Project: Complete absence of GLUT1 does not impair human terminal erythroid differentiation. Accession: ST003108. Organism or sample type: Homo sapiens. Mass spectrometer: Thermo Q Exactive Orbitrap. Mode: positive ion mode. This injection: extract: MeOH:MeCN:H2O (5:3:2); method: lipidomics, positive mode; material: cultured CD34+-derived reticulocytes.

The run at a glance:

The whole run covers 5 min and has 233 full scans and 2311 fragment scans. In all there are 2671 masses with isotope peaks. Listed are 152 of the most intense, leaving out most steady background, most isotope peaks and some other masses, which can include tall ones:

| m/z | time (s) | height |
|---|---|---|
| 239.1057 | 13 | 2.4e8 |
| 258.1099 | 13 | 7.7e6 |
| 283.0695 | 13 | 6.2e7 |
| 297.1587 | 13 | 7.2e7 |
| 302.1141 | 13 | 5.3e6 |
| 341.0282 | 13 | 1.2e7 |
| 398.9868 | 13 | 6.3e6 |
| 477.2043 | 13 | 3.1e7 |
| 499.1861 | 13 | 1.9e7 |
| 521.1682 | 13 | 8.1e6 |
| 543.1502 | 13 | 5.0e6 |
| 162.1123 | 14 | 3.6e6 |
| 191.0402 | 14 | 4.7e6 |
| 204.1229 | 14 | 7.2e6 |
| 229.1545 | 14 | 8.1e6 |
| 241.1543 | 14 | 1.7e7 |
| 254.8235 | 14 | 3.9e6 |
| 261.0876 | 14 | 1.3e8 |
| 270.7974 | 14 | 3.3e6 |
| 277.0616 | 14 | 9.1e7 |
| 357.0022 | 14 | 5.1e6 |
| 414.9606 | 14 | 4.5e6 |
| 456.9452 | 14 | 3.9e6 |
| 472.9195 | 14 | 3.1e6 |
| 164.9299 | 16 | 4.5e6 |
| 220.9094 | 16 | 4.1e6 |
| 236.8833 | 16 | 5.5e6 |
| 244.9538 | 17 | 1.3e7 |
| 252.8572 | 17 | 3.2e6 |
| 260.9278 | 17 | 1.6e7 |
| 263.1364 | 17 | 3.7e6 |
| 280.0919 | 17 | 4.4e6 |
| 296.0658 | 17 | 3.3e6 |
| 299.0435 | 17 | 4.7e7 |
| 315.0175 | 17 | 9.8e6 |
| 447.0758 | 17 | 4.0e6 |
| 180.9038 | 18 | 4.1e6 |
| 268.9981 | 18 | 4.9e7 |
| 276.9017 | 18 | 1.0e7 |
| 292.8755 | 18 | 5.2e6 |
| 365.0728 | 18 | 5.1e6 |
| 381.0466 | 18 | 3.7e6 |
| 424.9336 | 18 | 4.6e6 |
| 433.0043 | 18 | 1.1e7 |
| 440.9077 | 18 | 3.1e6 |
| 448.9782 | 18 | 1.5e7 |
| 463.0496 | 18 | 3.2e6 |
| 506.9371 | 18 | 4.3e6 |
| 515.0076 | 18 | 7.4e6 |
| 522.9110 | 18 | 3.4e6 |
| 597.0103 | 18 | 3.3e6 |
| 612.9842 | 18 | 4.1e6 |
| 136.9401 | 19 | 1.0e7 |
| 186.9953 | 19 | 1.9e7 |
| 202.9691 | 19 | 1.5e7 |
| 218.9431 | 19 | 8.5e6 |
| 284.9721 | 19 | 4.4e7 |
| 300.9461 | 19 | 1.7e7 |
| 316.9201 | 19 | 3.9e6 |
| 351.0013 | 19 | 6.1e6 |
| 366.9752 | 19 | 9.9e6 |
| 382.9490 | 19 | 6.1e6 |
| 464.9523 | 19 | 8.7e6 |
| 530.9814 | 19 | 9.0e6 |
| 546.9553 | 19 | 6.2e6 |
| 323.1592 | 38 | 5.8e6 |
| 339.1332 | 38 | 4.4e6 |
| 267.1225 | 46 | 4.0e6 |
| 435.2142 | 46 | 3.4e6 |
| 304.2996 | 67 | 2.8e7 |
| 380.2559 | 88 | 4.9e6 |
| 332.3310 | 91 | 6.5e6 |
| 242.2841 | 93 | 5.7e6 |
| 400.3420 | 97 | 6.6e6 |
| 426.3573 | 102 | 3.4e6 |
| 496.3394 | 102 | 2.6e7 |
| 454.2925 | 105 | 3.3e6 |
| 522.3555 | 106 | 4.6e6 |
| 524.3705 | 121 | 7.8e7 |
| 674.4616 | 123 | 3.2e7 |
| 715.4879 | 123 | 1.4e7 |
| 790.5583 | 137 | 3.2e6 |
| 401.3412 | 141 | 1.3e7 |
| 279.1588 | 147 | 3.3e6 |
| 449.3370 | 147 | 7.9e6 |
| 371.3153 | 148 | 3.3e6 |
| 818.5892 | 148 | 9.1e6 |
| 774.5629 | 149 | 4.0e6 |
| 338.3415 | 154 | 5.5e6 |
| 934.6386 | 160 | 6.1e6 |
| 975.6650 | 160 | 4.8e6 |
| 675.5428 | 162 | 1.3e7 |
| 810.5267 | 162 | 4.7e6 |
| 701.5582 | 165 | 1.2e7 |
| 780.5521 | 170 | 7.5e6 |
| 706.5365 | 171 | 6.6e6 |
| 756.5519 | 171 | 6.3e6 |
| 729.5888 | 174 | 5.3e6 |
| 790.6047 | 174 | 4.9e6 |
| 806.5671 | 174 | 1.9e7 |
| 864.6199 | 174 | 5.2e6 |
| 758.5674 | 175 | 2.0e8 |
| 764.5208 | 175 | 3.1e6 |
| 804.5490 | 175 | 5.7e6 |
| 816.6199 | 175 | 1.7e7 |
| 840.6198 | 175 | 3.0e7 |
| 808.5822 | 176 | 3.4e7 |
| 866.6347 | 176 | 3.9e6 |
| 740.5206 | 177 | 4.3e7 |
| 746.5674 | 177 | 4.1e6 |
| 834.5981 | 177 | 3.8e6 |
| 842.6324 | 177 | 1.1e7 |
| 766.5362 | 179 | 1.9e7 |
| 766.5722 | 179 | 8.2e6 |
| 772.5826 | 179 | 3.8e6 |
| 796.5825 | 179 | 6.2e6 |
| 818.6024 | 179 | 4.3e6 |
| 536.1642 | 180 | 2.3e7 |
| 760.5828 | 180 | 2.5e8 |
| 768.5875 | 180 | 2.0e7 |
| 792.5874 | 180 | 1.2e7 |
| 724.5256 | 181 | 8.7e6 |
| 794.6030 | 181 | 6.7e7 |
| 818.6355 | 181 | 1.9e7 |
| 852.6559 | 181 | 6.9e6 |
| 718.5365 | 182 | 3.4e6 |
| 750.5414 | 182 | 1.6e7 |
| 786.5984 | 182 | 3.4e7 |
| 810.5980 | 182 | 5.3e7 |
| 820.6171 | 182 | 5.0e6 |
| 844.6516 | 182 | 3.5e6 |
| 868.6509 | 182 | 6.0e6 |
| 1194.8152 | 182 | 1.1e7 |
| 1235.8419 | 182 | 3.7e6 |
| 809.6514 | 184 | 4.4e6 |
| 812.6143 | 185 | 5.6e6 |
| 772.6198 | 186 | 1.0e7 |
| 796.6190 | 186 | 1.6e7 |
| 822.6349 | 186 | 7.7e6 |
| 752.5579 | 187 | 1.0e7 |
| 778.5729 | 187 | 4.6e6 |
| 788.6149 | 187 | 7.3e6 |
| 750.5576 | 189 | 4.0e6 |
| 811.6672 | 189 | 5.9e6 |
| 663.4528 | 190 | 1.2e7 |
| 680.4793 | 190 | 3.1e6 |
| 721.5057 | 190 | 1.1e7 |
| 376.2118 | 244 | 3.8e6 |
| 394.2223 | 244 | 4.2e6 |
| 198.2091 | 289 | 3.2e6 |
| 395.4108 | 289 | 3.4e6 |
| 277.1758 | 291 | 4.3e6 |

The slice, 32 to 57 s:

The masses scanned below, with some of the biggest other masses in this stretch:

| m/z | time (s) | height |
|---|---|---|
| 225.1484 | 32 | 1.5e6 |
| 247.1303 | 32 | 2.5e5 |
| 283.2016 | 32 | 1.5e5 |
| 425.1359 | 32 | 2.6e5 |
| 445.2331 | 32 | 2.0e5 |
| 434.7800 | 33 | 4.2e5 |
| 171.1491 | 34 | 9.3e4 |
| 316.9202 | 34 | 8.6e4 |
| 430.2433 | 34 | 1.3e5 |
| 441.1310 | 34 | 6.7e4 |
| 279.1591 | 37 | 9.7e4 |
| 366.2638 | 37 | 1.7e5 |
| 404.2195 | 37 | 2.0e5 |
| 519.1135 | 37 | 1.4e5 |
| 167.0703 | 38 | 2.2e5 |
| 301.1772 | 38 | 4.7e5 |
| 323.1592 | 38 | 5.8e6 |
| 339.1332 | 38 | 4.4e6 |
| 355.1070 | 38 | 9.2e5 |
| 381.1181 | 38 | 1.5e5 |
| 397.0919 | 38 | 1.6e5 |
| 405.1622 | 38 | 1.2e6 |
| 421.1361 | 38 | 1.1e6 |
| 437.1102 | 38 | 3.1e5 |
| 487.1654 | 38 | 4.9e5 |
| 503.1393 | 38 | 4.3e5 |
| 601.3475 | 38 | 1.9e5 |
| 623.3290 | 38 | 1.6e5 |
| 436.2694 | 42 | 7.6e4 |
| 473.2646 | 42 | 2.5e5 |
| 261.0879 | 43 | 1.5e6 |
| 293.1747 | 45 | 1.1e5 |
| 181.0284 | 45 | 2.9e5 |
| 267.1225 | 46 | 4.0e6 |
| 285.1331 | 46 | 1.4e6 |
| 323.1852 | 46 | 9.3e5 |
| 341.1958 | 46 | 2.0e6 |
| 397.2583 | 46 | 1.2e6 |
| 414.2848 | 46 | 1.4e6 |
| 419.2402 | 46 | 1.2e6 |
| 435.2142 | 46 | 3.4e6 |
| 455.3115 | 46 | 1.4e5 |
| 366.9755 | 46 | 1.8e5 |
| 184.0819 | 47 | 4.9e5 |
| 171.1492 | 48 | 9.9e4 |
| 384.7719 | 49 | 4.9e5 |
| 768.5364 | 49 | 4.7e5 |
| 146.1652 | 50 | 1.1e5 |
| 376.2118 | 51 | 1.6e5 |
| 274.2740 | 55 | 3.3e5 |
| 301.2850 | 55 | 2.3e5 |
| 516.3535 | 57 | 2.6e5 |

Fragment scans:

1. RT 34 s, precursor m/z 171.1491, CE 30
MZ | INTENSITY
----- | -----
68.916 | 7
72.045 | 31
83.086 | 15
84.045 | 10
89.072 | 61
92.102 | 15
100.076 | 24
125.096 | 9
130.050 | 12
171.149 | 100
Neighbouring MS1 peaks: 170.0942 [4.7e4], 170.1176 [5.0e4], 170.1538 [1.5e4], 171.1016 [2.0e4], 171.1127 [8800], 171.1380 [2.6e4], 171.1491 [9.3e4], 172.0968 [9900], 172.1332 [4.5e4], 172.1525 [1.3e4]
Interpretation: Tentatively 3-Cyclohexyl-1,1-dimethylurea, CN(C)C(=O)NC1CCCCC1 or a related isomer (C9H18N2O, [M+H]+). (p = 0.56).
Fragment ions: m/z 171.149 C9H19N2O+ (precursor); m/z 125.096 C8H13O+; m/z 100.076 C5H10NO+; m/z 89.072 C3H9N2O+; m/z 84.045 C4H6NO+; m/z 83.086 C6H11+; m/z 72.045 C3H6NO+
Structure candidates for C9H18N2O [M+H]+, most likely first: 3-Cyclohexyl-1,1-dimethylurea, CN(C)C(=O)NC1CCCCC1, p=38%; something else, p=62%

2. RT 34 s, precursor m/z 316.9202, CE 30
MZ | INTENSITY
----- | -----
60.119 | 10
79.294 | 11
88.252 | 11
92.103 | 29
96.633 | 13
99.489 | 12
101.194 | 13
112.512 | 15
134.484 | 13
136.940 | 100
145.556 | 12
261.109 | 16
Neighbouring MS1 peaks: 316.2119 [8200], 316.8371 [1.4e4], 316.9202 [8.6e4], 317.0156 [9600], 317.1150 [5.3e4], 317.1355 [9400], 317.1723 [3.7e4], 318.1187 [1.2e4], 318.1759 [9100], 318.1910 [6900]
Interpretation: Reads as inorganic or metal-containing ion. A better scan would help confirm this. (p = 0.78) The spectrum may be mixed.

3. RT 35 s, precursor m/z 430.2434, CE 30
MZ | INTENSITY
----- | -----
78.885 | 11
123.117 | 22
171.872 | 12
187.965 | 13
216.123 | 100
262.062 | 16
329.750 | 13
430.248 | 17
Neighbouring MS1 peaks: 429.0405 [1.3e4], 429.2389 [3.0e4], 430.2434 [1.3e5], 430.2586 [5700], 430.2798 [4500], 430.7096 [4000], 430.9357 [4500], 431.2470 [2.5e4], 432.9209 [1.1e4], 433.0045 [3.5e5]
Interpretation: Tentatively COC(=O)CCC(=O)OCCN1C(C)(C)CC(OC(=O)CCC(=O)OC)CC1(C)C (C21H35NO8, [M+H]+). A better scan would help confirm this. (p = 0.63).
Fragment ions: m/z 430.248 C21H36NO8+ (precursor); m/z 216.123 C10H18NO4+; m/z 123.117 C9H15+
Structure candidates for C21H35NO8 [M+H]+, most likely first: COC(=O)CCC(=O)OCCN1C(C)(C)CC(OC(=O)CCC(=O)OC)CC1(C)C, p=63%; something else, p=37%

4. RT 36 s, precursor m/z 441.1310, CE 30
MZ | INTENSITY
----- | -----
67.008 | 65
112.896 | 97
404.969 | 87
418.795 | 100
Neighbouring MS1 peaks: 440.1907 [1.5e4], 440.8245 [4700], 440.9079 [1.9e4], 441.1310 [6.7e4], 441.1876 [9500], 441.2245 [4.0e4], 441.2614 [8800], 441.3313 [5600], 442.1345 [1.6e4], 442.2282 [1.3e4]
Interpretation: Ion formula probably C22H26KO7+. Some main peaks are unassigned, so the spectrum may be mixed. The spectrum may be mixed.

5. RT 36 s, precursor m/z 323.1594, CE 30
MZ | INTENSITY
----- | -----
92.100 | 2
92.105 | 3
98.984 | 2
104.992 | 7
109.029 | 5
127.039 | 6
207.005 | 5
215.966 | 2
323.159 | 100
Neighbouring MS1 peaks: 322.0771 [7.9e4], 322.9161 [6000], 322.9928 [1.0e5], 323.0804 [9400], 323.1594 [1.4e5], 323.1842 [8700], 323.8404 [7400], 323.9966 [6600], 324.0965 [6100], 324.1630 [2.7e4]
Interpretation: No confident formula. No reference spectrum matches. The spectrum may be mixed.

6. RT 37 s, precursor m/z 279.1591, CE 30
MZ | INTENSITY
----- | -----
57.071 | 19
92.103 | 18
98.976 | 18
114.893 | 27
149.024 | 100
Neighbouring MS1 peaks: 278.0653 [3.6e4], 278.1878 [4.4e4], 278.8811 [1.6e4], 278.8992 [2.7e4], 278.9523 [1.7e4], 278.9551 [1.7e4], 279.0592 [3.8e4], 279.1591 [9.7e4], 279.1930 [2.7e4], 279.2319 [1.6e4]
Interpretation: Tentatively Diisobutyl phthalate, CC(C)COC(=O)c1ccccc1C(=O)OCC(C)C or a related isomer (C16H22O4, [M+H]+). (p = 0.52) The spectrum may be mixed.
Fragment ions: m/z 149.024 C8H5O3+; m/z 57.071 C4H9+

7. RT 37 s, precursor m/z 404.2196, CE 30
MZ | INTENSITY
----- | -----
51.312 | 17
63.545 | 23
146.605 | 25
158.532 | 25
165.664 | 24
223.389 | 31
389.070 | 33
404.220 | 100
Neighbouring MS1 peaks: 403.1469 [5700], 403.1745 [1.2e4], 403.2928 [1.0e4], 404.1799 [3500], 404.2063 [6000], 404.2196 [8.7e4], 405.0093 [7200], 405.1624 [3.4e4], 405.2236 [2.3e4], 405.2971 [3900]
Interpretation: Ion formula C21H35KNO4+; adduct and structure open. This ion alone may not settle the call. Some main peaks are unassigned, so the spectrum may be mixed.

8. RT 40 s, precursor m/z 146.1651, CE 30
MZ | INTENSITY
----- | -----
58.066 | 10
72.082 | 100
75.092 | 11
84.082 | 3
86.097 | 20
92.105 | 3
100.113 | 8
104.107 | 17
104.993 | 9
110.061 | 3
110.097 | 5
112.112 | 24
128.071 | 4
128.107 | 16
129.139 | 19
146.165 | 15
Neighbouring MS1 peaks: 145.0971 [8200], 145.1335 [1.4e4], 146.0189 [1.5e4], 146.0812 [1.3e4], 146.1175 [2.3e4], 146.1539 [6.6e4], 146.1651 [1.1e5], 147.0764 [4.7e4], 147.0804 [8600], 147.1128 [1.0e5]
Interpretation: Tentatively spermidine, NCCCCNCCCN (C7H19N3, [M+H]+). (p = 0.59) Likely class: Organonitrogen compounds. The spectrum may be mixed.
Fragment ions: m/z 146.165 C7H20N3+ (precursor); m/z 129.139 C7H17N2+; m/z 100.113 C6H14N+; m/z 86.097 C5H12N+; m/z 75.092 C3H11N2+; m/z 72.082 C4H10N+; m/z 58.066 C3H8N+
Structure candidates for C7H19N3 [M+H]+, most likely first: spermidine, NCCCCNCCCN, p=59%; something else, p=41%

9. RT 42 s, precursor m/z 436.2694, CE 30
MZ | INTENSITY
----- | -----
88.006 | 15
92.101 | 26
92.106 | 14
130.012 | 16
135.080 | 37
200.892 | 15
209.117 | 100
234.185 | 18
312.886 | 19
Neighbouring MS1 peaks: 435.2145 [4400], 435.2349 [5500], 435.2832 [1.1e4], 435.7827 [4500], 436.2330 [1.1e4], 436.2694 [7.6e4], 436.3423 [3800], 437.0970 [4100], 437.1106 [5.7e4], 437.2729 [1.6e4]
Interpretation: Likely CC(C)OCC(O)COc1ccc(C(C)(C)c2ccc(OCC(O)CO)cc2)cc1 (C24H34O6, [M+NH4]+). A better scan would help confirm this. (p = 0.73).
Fragment ions: m/z 209.117 C12H17O3+; m/z 135.080 C9H11O+
Structure candidates for C24H34O6 [M+NH4]+, most likely first: CC(C)OCC(O)COc1ccc(C(C)(C)c2ccc(OCC(O)CO)cc2)cc1, p=73%; something else, p=27%

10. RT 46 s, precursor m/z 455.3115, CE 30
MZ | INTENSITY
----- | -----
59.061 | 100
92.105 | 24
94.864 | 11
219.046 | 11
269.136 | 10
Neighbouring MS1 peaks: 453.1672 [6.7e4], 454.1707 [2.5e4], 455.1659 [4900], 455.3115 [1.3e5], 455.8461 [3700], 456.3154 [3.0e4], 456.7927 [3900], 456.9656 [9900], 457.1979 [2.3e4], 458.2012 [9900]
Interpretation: Ion formula C24H43N2O6+; adduct and structure open. This ion alone may not settle the call. (p = 0.91).
Fragment ions: m/z 59.061 C2H7N2+

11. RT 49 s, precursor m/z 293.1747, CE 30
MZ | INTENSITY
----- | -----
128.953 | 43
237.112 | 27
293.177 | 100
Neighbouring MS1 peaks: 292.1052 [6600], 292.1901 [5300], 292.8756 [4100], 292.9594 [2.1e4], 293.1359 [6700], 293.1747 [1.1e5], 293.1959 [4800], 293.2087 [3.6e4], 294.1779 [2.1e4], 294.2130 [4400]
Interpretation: Ion formula probably C17H25O4+. A better scan would help confirm this.

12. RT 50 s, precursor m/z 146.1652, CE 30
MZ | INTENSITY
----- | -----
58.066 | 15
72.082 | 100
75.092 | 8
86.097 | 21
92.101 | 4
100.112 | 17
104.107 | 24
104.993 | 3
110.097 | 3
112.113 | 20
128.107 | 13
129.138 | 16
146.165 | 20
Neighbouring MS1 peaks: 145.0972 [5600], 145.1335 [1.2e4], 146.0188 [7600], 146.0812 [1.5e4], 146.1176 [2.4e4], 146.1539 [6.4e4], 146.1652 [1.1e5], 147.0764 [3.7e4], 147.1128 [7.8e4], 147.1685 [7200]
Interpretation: Tentatively spermidine, NCCCCNCCCN (C7H19N3, [M+H]+). (p = 0.58) Likely class: Organonitrogen compounds. The spectrum may be mixed.
Fragment ions: m/z 146.165 C7H20N3+ (precursor); m/z 129.138 C7H17N2+; m/z 100.112 C6H14N+; m/z 86.097 C5H12N+; m/z 75.092 C3H11N2+; m/z 72.082 C4H10N+; m/z 58.066 C3H8N+
Structure candidates for C7H19N3 [M+H]+, most likely first: spermidine, NCCCCNCCCN, p=58%; something else, p=42%

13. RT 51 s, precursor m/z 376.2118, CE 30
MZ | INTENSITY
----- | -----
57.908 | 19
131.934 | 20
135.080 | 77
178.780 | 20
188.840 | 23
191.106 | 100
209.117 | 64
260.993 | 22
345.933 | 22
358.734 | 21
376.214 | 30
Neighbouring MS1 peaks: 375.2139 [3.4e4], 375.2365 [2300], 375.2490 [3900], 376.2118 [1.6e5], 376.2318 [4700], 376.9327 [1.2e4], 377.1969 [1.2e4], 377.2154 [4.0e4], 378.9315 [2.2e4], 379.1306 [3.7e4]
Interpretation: Ion formula C21H30NO5+; adduct and structure open. A better scan would help confirm this.

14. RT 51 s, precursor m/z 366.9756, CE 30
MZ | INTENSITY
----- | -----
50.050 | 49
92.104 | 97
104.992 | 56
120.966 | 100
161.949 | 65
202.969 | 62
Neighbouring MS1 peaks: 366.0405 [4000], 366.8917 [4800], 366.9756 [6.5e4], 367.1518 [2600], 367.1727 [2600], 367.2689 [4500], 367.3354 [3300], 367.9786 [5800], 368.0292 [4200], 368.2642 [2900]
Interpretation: Probably not a sample metabolite as such: salt cluster ion, C6H12O10PNa4+. A better scan would help confirm this. (p = 0.84)

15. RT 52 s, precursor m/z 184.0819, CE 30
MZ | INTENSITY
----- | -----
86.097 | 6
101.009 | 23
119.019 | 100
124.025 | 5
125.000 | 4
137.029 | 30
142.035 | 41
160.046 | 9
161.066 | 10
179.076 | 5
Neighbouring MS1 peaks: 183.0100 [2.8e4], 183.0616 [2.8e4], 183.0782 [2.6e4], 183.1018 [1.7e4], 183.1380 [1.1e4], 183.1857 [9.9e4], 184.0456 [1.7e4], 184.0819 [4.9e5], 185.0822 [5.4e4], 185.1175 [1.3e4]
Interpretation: Probably not a sample metabolite as such: magnesium adduct ion, MgC7H14NO3+. (p = 0.67)

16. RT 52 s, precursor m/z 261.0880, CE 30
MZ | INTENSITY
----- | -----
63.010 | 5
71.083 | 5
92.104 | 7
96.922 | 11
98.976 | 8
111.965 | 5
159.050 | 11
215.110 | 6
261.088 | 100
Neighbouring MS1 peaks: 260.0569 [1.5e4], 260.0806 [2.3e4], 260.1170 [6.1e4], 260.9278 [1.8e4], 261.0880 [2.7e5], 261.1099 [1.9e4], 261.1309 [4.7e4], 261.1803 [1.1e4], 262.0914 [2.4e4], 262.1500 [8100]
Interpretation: Ion formula C8H18N2NaO4S+; adduct and structure open. This ion alone may not settle the call.

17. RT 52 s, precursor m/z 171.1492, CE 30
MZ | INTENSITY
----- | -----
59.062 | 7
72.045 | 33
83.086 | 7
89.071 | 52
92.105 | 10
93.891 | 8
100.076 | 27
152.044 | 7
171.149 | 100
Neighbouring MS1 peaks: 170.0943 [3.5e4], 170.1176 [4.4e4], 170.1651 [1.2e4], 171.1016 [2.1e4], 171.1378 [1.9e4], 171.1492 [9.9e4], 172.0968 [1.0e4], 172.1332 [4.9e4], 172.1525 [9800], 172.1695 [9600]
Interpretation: Tentatively 3-Cyclohexyl-1,1-dimethylurea, CN(C)C(=O)NC1CCCCC1 or a related isomer (C9H18N2O, [M+H]+). (p = 0.55).
Fragment ions: m/z 171.149 C9H19N2O+ (precursor); m/z 100.076 C5H10NO+; m/z 89.071 C3H9N2O+; m/z 83.086 C6H11+; m/z 72.045 C3H6NO+
Structure candidates for C9H18N2O [M+H]+, most likely first: 3-Cyclohexyl-1,1-dimethylurea, CN(C)C(=O)NC1CCCCC1, p=38%; something else, p=62%

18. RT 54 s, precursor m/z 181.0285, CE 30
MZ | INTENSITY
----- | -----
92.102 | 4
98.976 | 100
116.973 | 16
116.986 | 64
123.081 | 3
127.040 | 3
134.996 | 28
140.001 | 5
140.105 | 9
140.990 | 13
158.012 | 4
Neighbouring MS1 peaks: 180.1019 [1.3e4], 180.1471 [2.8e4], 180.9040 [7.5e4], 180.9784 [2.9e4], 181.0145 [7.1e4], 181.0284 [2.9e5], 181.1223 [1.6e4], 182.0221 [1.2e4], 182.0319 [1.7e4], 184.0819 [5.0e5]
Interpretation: Reads as inorganic or metal-containing ion. (p = 0.80)

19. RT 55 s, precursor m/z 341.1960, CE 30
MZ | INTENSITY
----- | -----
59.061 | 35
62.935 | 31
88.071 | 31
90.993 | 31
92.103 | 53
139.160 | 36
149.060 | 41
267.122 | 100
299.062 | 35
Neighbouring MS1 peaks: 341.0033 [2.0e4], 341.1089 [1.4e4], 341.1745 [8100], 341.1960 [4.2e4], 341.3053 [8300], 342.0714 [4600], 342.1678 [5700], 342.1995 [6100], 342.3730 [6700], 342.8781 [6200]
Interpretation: Ion formula C18H29O6+; adduct and structure open. A better scan would help confirm this. Some main peaks are unassigned, so the spectrum may be mixed. The spectrum may be mixed.

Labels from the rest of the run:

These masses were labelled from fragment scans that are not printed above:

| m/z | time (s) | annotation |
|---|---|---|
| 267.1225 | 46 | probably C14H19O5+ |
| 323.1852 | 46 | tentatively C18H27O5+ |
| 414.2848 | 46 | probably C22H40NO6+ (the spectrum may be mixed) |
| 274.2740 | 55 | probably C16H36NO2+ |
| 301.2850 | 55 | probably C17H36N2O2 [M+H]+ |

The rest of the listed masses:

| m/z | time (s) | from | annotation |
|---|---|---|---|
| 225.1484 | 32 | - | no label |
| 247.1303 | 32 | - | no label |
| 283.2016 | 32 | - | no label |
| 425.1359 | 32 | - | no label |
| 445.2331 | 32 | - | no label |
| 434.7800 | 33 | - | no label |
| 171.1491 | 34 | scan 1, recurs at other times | tentatively 3-Cyclohexyl-1,1-dimethylurea or an isomer, C9H18N2O [M+H]+ (perhaps background, or a peak's tail) |
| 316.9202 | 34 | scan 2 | probably an inorganic or metal-containing ion |
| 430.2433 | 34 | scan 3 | tentatively COC(=O)CCC(=O)OCCN1C(C)(C)CC(OC(=O)CCC(=O)OC)CC1(C)C, C21H35NO8 [M+H]+, usually a lab contaminant |
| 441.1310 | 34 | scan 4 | tentatively C22H26KO7+ (the spectrum may be mixed) |
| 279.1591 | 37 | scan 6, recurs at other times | tentatively Diisobutyl phthalate or an isomer, C16H22O4 [M+H]+ (the spectrum may be mixed), usually a lab contaminant (perhaps background, or a peak's tail) |
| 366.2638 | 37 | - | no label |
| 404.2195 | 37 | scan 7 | probably C21H35KNO4+ (the spectrum may be mixed) |
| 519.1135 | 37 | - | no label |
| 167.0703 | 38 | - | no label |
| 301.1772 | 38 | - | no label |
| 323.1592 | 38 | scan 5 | no label |
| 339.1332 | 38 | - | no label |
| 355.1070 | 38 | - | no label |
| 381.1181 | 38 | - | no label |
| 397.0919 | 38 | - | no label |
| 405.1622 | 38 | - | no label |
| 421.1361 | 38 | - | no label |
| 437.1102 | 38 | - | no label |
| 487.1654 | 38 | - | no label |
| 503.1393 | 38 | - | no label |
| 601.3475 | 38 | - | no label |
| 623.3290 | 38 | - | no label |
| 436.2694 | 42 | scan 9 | likely CC(C)OCC(O)COc1ccc(C(C)(C)c2ccc(OCC(O)CO)cc2)cc1, C24H34O6 [M+NH4]+, usually a lab contaminant |
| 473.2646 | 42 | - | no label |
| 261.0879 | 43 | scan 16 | probably C8H18N2NaO4S+ |
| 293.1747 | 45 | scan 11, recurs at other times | tentatively C17H25O4+ (perhaps background, or a peak's tail) |
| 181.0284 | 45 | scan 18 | probably an inorganic or metal-containing ion |
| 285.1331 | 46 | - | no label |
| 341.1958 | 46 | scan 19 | probably C18H29O6+ (the spectrum may be mixed) |
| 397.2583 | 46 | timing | probably [M+H]+ of the molecule that gives 414.2848 (C22H36O6) |
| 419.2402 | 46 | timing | probably [M+Na]+ of the molecule that gives 414.2848 (C22H36O6) |
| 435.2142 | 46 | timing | probably [M+K]+ of the molecule that gives 414.2848 (C22H36O6) |
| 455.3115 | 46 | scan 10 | probably C24H43N2O6+ |
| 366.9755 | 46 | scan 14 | probably a salt cluster ion |
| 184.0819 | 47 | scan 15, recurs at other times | probably a magnesium adduct ion (perhaps background, or a peak's tail) |
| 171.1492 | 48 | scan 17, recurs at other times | tentatively 3-Cyclohexyl-1,1-dimethylurea or an isomer, C9H18N2O [M+H]+ (perhaps background, or a peak's tail) |
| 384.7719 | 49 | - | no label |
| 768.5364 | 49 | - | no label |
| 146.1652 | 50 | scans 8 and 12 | tentatively spermidine, C7H19N3 [M+H]+ (the spectrum may be mixed) |
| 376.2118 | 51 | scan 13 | probably C21H30NO5+ |
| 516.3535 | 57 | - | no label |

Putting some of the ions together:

- At 46 s, 4 masses probably come from one molecule, C22H36O6: 414.2848 [M+NH4]+, 397.2583 [M+H]+, 419.2402 [M+Na]+ and 435.2142 [M+K]+.